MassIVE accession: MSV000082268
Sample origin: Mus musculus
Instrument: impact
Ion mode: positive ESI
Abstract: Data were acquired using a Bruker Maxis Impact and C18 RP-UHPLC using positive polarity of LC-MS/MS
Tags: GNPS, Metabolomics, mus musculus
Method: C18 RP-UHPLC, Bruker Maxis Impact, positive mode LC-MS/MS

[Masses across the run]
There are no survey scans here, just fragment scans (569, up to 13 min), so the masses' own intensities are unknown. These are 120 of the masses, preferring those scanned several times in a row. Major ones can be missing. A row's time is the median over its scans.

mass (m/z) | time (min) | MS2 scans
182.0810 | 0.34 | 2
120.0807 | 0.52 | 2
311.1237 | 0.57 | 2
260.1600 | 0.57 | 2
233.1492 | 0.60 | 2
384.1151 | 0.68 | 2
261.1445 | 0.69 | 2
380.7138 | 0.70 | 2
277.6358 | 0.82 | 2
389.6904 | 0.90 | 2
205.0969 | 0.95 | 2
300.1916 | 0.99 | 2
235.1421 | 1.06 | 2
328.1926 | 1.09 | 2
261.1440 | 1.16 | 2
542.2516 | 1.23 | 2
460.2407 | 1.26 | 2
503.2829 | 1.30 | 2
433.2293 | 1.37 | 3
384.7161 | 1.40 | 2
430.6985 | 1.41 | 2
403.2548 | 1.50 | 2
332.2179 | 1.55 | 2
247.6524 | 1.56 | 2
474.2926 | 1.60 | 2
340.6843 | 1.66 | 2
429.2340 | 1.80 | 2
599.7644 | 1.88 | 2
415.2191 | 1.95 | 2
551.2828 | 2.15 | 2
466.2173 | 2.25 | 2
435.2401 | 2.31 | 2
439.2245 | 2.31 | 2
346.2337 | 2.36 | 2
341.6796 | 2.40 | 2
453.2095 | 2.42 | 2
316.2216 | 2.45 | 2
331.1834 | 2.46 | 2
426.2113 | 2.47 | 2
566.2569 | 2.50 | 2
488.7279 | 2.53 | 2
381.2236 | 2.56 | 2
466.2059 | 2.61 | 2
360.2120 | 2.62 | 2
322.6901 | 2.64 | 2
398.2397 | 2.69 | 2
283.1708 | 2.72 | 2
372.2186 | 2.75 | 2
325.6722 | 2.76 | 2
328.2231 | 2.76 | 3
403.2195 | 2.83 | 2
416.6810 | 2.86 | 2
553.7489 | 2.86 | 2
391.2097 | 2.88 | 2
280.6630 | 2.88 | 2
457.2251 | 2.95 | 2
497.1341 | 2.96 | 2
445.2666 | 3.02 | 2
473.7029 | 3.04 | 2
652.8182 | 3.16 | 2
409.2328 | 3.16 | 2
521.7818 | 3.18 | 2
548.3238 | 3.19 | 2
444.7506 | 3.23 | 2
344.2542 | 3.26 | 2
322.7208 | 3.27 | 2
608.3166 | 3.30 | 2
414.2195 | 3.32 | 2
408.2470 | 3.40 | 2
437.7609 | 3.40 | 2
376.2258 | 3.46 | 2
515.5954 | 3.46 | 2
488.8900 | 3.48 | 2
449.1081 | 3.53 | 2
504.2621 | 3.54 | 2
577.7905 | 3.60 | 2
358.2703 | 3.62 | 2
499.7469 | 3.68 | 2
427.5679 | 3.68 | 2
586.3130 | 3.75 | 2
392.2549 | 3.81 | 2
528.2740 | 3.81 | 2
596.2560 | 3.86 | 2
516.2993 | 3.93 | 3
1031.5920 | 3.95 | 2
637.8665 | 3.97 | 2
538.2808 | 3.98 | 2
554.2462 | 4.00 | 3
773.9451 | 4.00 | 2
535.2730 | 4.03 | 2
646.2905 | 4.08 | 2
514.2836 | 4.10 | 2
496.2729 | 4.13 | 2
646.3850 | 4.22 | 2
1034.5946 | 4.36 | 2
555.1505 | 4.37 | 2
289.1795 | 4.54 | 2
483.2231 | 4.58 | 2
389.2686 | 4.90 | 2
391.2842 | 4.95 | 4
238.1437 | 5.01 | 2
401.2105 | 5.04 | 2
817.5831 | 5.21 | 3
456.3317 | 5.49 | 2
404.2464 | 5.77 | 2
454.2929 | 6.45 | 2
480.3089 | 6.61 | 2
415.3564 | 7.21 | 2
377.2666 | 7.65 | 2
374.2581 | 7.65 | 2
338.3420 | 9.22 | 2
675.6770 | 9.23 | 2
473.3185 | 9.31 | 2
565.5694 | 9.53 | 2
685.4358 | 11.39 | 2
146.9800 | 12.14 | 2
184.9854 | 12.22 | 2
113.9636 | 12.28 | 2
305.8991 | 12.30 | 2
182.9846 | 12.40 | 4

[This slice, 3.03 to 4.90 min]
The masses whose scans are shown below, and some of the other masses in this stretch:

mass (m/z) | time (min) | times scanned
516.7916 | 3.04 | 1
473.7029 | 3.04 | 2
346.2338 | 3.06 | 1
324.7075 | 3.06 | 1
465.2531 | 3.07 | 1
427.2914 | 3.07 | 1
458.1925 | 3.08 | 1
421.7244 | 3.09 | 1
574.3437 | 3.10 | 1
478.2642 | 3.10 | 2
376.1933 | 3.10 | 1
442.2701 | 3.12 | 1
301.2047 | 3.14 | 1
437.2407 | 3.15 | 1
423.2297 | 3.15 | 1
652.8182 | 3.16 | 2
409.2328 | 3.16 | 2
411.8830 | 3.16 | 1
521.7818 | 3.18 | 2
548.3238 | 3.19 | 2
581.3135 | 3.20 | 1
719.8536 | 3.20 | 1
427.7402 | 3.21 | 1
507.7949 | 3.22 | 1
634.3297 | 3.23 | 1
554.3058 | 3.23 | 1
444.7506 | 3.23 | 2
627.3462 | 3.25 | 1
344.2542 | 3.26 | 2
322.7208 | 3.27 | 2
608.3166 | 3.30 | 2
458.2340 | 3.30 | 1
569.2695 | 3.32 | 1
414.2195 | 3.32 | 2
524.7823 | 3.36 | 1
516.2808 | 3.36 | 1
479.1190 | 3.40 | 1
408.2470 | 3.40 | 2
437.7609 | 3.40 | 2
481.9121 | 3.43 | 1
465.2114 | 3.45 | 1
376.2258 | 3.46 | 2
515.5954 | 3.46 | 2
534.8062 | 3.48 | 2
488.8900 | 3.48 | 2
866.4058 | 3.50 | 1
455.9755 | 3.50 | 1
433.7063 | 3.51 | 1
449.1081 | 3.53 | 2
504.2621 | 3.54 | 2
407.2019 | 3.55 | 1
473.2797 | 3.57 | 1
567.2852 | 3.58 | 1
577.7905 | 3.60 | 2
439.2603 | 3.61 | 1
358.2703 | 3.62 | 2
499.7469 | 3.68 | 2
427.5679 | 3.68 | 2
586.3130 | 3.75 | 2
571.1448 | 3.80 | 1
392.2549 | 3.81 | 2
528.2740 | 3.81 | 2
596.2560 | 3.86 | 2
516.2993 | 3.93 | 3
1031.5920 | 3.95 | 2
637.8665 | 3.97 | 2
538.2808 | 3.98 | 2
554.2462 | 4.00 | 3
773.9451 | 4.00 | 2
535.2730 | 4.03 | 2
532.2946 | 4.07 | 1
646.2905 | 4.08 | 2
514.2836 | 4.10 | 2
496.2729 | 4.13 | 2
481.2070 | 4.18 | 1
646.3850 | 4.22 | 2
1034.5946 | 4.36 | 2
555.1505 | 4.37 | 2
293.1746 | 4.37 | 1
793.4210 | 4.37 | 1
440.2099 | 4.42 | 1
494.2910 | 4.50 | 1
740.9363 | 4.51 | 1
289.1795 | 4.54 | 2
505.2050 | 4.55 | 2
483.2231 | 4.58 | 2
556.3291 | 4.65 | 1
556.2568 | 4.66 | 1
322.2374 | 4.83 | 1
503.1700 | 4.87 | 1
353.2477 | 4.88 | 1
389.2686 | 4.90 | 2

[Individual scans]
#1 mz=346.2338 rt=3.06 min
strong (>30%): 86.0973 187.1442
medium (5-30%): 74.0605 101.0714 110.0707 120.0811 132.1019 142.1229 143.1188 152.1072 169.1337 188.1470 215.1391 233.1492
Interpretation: Likely formula C16H31N3O5 ([M+H]+, ion C16H32N3O5+). Estimated probability 0.95. Likely class: Polypeptides.
Peak formulas, by exact mass: 74.0605 = C3H8NO+; 86.0973 = C5H12N+; 101.0714 = C4H9N2O+; 110.0707 = C5H8N3+; 132.1019 = C6H14NO2+; 142.1229 = C8H16NO+; 152.1072 = C9H14NO+; 169.1337 = C9H17N2O+; 187.1442 = C9H19N2O2+; 215.1391 = C10H19N2O3+; 233.1492 = C10H21N2O4+
Ranked candidates for C16H31N3O5 [M+H]+: Thr-Ile-Ile, CCC(C)C(NC(=O)C(NC(=O)C(N)C(C)O)C(C)CC)C(=O)O 13%; Thr-Ile-Leu, CCC(C)C(NC(=O)C(N)C(C)O)C(=O)NC(CC(C)C)C(=O)O 7%; Thr-Leu-Ile, CCC(C)C(NC(=O)C(CC(C)C)NC(=O)C(N)C(C)O)C(=O)O 5%; other 75%

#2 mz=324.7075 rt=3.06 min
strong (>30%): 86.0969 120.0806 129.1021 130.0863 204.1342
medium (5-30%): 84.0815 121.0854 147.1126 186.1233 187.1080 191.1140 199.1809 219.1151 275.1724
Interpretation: Small ions: 86.0969 C5H12N+. Commonly read as 86.0969 (leucine or isoleucine immonium), though other structures fit. No confident formula. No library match.

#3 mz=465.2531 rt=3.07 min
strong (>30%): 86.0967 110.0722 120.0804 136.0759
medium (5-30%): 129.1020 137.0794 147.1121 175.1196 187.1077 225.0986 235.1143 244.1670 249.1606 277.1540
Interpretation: Small ions: 147.1121 C6H15N2O2+, 136.0759 C8H10NO+, 86.0967 C5H12N+. Commonly read as 136.0759 (tyrosine immonium), 86.0967 (leucine or isoleucine immonium), though other structures fit. No confident formula. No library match.

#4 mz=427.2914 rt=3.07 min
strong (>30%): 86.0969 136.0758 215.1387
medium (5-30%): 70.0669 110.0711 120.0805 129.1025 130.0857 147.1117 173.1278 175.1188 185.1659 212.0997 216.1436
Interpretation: Tentative composition C21H39N4O5+. Estimated probability 0.56.
Peak formulas, by exact mass: 86.0969 = C5H12N+; 110.0711 = C5H8N3+; 130.0857 = C6H12NO2+; 136.0758 = C8H10NO+; 147.1117 = C6H15N2O2+; 173.1278 = C8H17N2O2+; 175.1188 = C6H15N4O2+; 215.1387 = C10H19N2O3+
Ranked candidates for C21H38N4O5 [M+H]+: CC(C)CC(NC(=O)C(N)C(C)C)C(=O)N1CCCC1C(=O)NC(C(=O)O)C(C)C 15%; other 85%

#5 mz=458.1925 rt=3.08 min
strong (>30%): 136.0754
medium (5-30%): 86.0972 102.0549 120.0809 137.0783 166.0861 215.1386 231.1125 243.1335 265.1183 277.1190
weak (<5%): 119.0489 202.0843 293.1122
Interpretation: [M+H]+ of C23H27N3O7; a weak lead is Tyr-Glu-Phe, NC(Cc1ccc(O)cc1)C(=O)NC(CCC(=O)O)C(=O)NC(Cc1ccccc1)C(=O)O or something close to it. Estimated probability 0.62.
Peak formulas, by exact mass: 86.0972 = C5H12N+; 102.0549 = C4H8NO2+; 136.0754 = C8H10NO+; 166.0861 = C9H12NO2+; 215.1386 = C10H19N2O3+; 231.1125 = C13H15N2O2+; 243.1335 = C11H19N2O4+; 265.1183 = C13H17N2O4+; 277.1190 = C14H17N2O4+; 293.1122 = C14H17N2O5+

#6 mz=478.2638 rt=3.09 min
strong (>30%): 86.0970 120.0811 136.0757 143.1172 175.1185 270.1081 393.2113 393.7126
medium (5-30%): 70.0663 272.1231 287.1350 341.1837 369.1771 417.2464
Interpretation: Tentative composition C21H37N5NaO6+. Another ion of the same compound would help confirm this. Estimated probability 0.60.
Peak formulas, by exact mass: 86.0970 = C5H12N+; 136.0757 = C8H10NO+; 143.1172 = C7H15N2O+; 175.1185 = C6H15N4O2+; 270.1081 = C11H16N3O5+; 272.1231 = C11H18N3O5+; 341.1837 = C18H26N2NaO3+; 417.2464 = C20H34N4NaO4+

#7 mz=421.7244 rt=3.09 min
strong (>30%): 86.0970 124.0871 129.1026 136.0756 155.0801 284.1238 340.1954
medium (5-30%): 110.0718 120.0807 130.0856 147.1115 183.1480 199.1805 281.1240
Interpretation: Small ions: 136.0756 C8H10NO+, 86.0970 C5H12N+. Commonly read as 136.0756 (tyrosine immonium), 86.0970 (leucine or isoleucine immonium), though other structures fit. No confident formula. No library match.

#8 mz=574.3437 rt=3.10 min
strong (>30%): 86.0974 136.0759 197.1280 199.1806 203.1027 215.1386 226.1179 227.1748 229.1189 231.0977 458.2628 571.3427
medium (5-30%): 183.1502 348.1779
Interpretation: Tentative composition C26H48N5O9+. Estimated probability 0.69.
Peak formulas, by exact mass: 136.0759 = C8H10NO+; 197.1280 = C10H17N2O2+; 199.1806 = C11H23N2O+; 203.1027 = C8H15N2O4+; 215.1386 = C10H19N2O3+; 226.1179 = C10H16N3O3+; 227.1748 = C12H23N2O2+; 229.1189 = C10H17N2O4+; 231.0977 = C9H15N2O5+; 458.2628 = C25H36N3O5+

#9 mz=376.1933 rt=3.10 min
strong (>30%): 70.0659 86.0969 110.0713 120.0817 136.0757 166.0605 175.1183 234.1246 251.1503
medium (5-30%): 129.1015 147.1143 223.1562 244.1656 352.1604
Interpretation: Small ions: 136.0757 C8H10NO+, 110.0713 C5H8N3+, 86.0969 C5H12N+. Commonly read as 136.0757 (tyrosine immonium), 110.0713 (histidine immonium), 86.0969 (leucine or isoleucine immonium), though other structures fit. No confident formula. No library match.

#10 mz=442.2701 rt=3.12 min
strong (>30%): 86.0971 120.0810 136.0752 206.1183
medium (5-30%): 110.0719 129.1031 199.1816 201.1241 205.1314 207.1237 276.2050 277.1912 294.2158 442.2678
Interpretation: Tentative composition C25H36N3O4+. Estimated probability 0.51.
Peak formulas, by exact mass: 86.0971 = C5H12N+; 110.0719 = C5H8N3+; 136.0752 = C8H10NO+; 201.1241 = C9H17N2O3+; 277.1912 = C16H25N2O2+; 442.2678 = precursor
Ranked candidates for C25H35N3O4 [M+H]+: NCCCCN(CCCNC(=O)CCc1ccc(O)cc1)C(=O)CCc1ccc(O)cc1 (in silico) 7%; O=C(CCc1ccc(O)cc1)NCCCCNCCCNC(=O)CCc1ccc(O)cc1 (in silico) 5%; other 88%

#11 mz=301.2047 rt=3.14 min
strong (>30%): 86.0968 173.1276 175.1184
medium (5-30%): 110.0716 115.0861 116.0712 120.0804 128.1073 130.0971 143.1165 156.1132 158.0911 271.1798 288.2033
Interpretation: Small ions: 156.1132 C7H14N3O+, 130.0971 C5H12N3O+, 128.1073 C7H14NO+, 115.0861 C5H11N2O+, 86.0968 C5H12N+. Commonly read as 86.0968 (leucine or isoleucine immonium), though other structures fit. No confident formula. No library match.

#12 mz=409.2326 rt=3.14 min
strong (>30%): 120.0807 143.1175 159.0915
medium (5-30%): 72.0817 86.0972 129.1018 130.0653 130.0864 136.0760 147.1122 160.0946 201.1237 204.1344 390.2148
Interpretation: Small ions: 159.0915 C10H11N2+, 147.1122 C6H15N2O2+, 143.1175 C7H15N2O+, 136.0760 C8H10NO+, 130.0864 C6H12NO2+, 130.0653 C9H8N+. Commonly read as 159.0915 (tryptophan immonium), though other structures fit. No confident formula. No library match.

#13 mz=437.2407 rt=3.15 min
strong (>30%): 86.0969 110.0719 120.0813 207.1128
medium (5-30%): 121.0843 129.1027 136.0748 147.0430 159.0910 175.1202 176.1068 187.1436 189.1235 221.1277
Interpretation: Likely formula C21H32N4O6 ([M+H]+, ion C21H33N4O6+). This scan alone may not settle the call. Estimated probability 0.82.
Peak formulas, by exact mass: 86.0969 = C5H12N+; 110.0719 = C5H8N3+; 136.0748 = C8H10NO+; 147.0430 = C9H7O2+; 159.0910 = C10H11N2+; 176.1068 = C11H14NO+; 187.1436 = C9H19N2O2+; 189.1235 = C8H17N2O3+; 207.1128 = C11H15N2O2+; 221.1277 = C12H17N2O2+

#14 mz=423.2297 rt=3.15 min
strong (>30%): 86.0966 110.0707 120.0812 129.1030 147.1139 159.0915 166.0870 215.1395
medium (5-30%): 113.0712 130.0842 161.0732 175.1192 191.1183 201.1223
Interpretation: Small ions: 159.0915 C10H11N2+, 113.0712 C5H9N2O+, 110.0707 C5H8N3+, 86.0966 C5H12N+. Commonly read as 159.0915 (tryptophan immonium), 110.0707 (histidine immonium), 86.0966 (leucine or isoleucine immonium), though other structures fit. No confident formula. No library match.

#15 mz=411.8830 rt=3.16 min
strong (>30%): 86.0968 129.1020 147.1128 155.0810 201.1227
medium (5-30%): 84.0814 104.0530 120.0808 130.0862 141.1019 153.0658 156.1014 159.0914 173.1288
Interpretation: Small ions: 159.0914 C10H11N2+, 153.0658 C7H9N2O2+, 147.1128 C6H15N2O2+, 141.1019 C7H13N2O+, 130.0862 C6H12NO2+, 86.0968 C5H12N+. Commonly read as 159.0914 (tryptophan immonium), 86.0968 (leucine or isoleucine immonium), though other structures fit. No confident formula. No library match.

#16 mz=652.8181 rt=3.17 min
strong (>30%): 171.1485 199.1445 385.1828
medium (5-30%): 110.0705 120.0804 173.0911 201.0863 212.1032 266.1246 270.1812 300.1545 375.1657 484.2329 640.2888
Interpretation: Small ions: 173.0911 C7H13N2O3+, 110.0705 C5H8N3+. Commonly read as 110.0705 (histidine immonium), though other structures fit. No confident formula. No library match.

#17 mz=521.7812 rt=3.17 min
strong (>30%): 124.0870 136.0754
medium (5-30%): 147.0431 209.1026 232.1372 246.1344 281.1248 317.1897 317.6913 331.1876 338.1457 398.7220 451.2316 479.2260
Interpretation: Small ions: 136.0754 C8H10NO+, 124.0870 C6H10N3+. Commonly read as 136.0754 (tyrosine immonium), though other structures fit. No confident formula. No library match.

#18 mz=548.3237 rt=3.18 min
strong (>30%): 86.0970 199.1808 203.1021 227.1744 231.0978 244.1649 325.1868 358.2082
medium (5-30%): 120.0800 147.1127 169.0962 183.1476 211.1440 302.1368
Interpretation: Small ions: 147.1127 C6H15N2O2+, 86.0970 C5H12N+. Commonly read as 86.0970 (leucine or isoleucine immonium), though other structures fit. No confident formula. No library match.

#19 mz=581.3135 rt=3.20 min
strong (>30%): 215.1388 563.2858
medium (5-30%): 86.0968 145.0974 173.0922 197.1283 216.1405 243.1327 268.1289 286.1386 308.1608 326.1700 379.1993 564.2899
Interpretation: Small ions: 173.0922 C7H13N2O3+, 145.0974 C6H13N2O2+, 86.0968 C5H12N+. Commonly read as 86.0968 (leucine or isoleucine immonium), though other structures fit. No confident formula. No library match.

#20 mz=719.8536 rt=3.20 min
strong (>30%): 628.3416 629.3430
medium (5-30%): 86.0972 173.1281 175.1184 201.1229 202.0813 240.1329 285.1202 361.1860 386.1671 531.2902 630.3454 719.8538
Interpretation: Small ions: 173.1281 C8H17N2O2+. No confident formula. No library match.

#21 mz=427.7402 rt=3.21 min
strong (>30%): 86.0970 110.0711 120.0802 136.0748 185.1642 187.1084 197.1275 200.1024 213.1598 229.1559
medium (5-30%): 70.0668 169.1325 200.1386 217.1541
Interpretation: Small ions: 110.0711 C5H8N3+. Commonly read as 110.0711 (histidine immonium), though other structures fit. No confident formula. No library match.

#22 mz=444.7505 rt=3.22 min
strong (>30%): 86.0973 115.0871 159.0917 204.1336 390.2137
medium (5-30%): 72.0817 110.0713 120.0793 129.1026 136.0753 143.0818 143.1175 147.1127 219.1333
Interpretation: Small ions: 159.0917 C10H11N2+, 147.1127 C6H15N2O2+, 143.1175 C7H15N2O+, 143.0818 C6H11N2O2+, 136.0753 C8H10NO+, 115.0871 C5H11N2O+, 110.0713 C5H8N3+. Commonly read as 159.0917 (tryptophan immonium), 136.0753 (tyrosine immonium), 110.0713 (histidine immonium), though other structures fit. No confident formula. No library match.

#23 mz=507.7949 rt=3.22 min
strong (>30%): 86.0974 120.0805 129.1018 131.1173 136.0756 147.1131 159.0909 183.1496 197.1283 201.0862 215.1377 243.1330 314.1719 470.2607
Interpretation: Small ions: 159.0909 C10H11N2+, 147.1131 C6H15N2O2+, 136.0756 C8H10NO+. Commonly read as 159.0909 (tryptophan immonium), 136.0756 (tyrosine immonium), though other structures fit. No confident formula. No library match.

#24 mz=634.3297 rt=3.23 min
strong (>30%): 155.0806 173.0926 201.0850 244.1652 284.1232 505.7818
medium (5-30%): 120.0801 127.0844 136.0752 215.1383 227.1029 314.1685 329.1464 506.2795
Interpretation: Small ions: 136.0752 C8H10NO+. Commonly read as 136.0752 (tyrosine immonium), though other structures fit. No confident formula. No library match.

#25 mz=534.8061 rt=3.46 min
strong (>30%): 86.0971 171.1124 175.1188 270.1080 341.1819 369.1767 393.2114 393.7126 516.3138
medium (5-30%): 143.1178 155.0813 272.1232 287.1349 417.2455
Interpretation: Small ions: 171.1124 C8H15N2O2+, 155.0813 C7H11N2O2+, 143.1178 C7H15N2O+. No confident formula. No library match.

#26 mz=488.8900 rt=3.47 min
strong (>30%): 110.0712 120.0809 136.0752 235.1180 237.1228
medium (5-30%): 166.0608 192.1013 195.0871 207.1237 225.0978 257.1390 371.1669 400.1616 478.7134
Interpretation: Small ions: 110.0712 C5H8N3+. Commonly read as 110.0712 (histidine immonium), though other structures fit. No confident formula. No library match.

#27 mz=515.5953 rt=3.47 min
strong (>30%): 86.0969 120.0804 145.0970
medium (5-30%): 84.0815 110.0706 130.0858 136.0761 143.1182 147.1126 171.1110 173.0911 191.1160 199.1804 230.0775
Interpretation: Small ions: 173.0911 C7H13N2O3+, 147.1126 C6H15N2O2+, 145.0970 C6H13N2O2+, 143.1182 C7H15N2O+, 136.0761 C8H10NO+, 110.0706 C5H8N3+, 86.0969 C5H12N+. Commonly read as 110.0706 (histidine immonium), 86.0969 (leucine or isoleucine immonium), though other structures fit. No confident formula. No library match.

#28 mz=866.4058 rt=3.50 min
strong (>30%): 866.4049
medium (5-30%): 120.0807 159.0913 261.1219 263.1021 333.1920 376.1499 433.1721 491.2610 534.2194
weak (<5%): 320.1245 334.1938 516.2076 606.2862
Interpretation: Tentative composition C41H56N9O12+. Estimated probability 0.64.
Peak formulas, by exact mass: 159.0913 = C10H11N2+; 261.1219 = C12H15N5O2+•; 263.1021 = C13H15N2O4+; 333.1920 = C17H25N4O3+; 866.4049 = precursor

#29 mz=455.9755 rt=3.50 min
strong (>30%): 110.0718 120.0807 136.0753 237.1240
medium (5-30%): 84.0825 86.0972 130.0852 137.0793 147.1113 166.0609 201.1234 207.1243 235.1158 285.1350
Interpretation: Small ions: 136.0753 C8H10NO+. Commonly read as 136.0753 (tyrosine immonium), though other structures fit. No confident formula. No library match.

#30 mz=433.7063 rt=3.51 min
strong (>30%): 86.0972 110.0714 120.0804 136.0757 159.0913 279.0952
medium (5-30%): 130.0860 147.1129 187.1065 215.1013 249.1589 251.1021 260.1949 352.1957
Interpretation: Small ions: 159.0913 C10H11N2+, 147.1129 C6H15N2O2+, 136.0757 C8H10NO+, 130.0860 C6H12NO2+, 110.0714 C5H8N3+. Commonly read as 159.0913 (tryptophan immonium), 136.0757 (tyrosine immonium), 110.0714 (histidine immonium), though other structures fit. No confident formula. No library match.

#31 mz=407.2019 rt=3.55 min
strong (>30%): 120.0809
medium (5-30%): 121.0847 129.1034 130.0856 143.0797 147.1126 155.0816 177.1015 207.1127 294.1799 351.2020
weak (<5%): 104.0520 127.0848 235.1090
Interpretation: Small ions: 155.0816 C7H11N2O2+, 147.1126 C6H15N2O2+. No confident formula. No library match.

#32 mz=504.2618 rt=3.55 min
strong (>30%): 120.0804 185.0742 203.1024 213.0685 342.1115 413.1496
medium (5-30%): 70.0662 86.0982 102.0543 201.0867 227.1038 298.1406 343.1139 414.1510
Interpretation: Small ions: 102.0543 C4H8NO2+. No confident formula. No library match.

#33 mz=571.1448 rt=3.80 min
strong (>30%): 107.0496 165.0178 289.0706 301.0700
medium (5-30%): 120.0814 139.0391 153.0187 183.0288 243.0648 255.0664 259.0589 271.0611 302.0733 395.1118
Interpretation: Losses from the precursor: C6H8O6 to 395.1118. Small ions: 139.0391 C7H7O3+, 107.0496 C7H7O+. No confident formula. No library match.

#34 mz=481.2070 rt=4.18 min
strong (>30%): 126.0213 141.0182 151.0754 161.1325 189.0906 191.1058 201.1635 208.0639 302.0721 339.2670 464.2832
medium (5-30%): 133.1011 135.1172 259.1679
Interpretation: Small ions: 161.1325 C12H17+, 151.0754 C9H11O2+, 141.0182 C6H5O4+, 135.1172 C10H15+, 133.1011 C10H13+. No confident formula. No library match.

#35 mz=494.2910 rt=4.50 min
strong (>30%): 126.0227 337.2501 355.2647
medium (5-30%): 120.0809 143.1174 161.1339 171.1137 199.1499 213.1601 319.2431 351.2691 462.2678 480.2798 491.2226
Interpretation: Small ions: 143.1174 C7H15N2O+. No confident formula. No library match.

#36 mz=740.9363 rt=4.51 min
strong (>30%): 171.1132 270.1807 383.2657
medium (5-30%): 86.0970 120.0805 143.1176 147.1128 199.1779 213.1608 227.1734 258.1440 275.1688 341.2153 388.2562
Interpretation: Small ions: 147.1128 C6H15N2O2+, 143.1176 C7H15N2O+. No confident formula. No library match.

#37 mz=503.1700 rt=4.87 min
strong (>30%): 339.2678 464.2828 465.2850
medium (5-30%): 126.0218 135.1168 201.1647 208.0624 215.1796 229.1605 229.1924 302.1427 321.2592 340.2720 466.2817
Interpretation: Ion formula C29H27O8+; adduct and structure open. This scan alone may not settle the call. Much of the strong signal is not assigned to this ion.

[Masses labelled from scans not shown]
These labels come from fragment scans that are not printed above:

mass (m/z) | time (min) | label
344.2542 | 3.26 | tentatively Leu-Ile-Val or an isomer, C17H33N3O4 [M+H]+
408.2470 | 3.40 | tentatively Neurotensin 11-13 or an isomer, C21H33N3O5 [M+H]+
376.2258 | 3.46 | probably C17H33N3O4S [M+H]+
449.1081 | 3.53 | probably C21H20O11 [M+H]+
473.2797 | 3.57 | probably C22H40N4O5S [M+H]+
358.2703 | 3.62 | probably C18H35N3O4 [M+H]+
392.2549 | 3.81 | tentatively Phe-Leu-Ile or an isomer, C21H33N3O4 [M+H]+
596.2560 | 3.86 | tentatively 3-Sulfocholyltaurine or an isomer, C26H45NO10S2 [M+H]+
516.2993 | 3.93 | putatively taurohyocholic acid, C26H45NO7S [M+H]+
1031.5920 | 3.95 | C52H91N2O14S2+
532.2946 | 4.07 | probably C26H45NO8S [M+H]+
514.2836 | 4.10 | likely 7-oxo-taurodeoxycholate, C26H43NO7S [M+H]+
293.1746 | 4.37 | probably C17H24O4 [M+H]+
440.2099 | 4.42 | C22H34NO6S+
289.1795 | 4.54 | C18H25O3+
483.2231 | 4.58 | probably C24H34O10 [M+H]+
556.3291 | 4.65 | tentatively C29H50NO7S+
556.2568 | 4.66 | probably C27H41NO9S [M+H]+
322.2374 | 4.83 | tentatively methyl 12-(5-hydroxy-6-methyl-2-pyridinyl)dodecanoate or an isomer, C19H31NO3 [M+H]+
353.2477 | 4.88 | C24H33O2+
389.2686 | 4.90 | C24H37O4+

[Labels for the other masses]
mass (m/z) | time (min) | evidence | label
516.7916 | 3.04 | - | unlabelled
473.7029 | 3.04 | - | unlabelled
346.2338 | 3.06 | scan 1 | probably C16H31N3O5 [M+H]+
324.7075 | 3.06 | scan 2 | unlabelled
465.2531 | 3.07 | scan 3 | unlabelled
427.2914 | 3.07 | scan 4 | tentatively C21H39N4O5+
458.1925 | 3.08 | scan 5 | tentatively Tyr-Glu-Phe or an isomer, C23H27N3O7 [M+H]+
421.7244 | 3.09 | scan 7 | unlabelled
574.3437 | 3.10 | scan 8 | tentatively C26H48N5O9+
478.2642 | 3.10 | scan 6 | tentatively C21H37N5NaO6+
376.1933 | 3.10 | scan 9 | unlabelled
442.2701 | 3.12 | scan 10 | tentatively C25H36N3O4+
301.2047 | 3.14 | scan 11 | unlabelled
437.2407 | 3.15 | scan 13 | probably C21H32N4O6 [M+H]+
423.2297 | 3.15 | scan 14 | unlabelled
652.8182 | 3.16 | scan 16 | unlabelled
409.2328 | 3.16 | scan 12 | unlabelled
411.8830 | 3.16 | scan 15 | unlabelled
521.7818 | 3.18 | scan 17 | unlabelled
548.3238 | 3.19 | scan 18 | unlabelled
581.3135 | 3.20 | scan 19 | unlabelled
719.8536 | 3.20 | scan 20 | unlabelled
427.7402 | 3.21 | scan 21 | unlabelled
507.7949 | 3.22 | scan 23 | unlabelled
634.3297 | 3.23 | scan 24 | unlabelled
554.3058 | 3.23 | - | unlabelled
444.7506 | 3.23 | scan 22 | unlabelled
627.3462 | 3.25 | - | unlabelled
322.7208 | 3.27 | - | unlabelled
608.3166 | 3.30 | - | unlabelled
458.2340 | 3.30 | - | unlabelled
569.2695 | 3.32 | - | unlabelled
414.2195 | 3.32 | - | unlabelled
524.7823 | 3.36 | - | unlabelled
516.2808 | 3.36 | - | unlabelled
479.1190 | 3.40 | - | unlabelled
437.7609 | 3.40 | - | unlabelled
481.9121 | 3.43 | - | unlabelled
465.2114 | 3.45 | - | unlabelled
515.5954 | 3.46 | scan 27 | unlabelled
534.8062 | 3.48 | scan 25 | unlabelled
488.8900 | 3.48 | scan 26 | unlabelled
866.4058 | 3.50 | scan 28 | tentatively C41H56N9O12+
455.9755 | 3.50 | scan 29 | unlabelled
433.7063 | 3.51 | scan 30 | unlabelled
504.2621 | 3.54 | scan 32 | unlabelled
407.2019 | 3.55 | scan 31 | unlabelled
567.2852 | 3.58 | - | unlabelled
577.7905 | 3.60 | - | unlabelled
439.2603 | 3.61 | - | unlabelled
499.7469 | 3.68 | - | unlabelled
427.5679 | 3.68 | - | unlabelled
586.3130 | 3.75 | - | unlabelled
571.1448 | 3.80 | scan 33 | unlabelled
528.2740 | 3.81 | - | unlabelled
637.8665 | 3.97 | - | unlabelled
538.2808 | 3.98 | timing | probably [M+Na]+ of the molecule that gives 516.2993 (putatively taurohyocholic acid)
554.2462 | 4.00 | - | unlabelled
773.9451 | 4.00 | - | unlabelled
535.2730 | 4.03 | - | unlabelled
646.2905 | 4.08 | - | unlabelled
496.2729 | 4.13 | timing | probably [M+H-H2O]+ of the molecule that gives 514.2836 (likely 7-oxo-taurodeoxycholate)
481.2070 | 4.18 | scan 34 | unlabelled
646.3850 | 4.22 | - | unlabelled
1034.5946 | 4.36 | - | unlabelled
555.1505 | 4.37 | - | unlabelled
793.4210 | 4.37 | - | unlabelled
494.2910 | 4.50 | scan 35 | unlabelled
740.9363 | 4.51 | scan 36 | unlabelled
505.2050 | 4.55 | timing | probably [M+Na]+ of the molecule that gives 483.2231 (C24H34O10)
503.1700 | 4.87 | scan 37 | probably C29H27O8+ (the spectrum may be mixed)

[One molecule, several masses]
- At 3.93 min, 2 masses probably come from one molecule, putatively taurohyocholic acid (C26H45NO7S): 516.2993 [M+H]+ and 538.2808 [M+Na]+.
- At 4.10 min, 2 masses probably come from one molecule, likely 7-oxo-taurodeoxycholate (C26H43NO7S): 514.2836 [M+H]+ and 496.2729 [M+H-H2O]+.
- At 4.58 min, 2 masses probably come from one molecule, C24H34O10: 483.2231 [M+H]+ and 505.2050 [M+Na]+.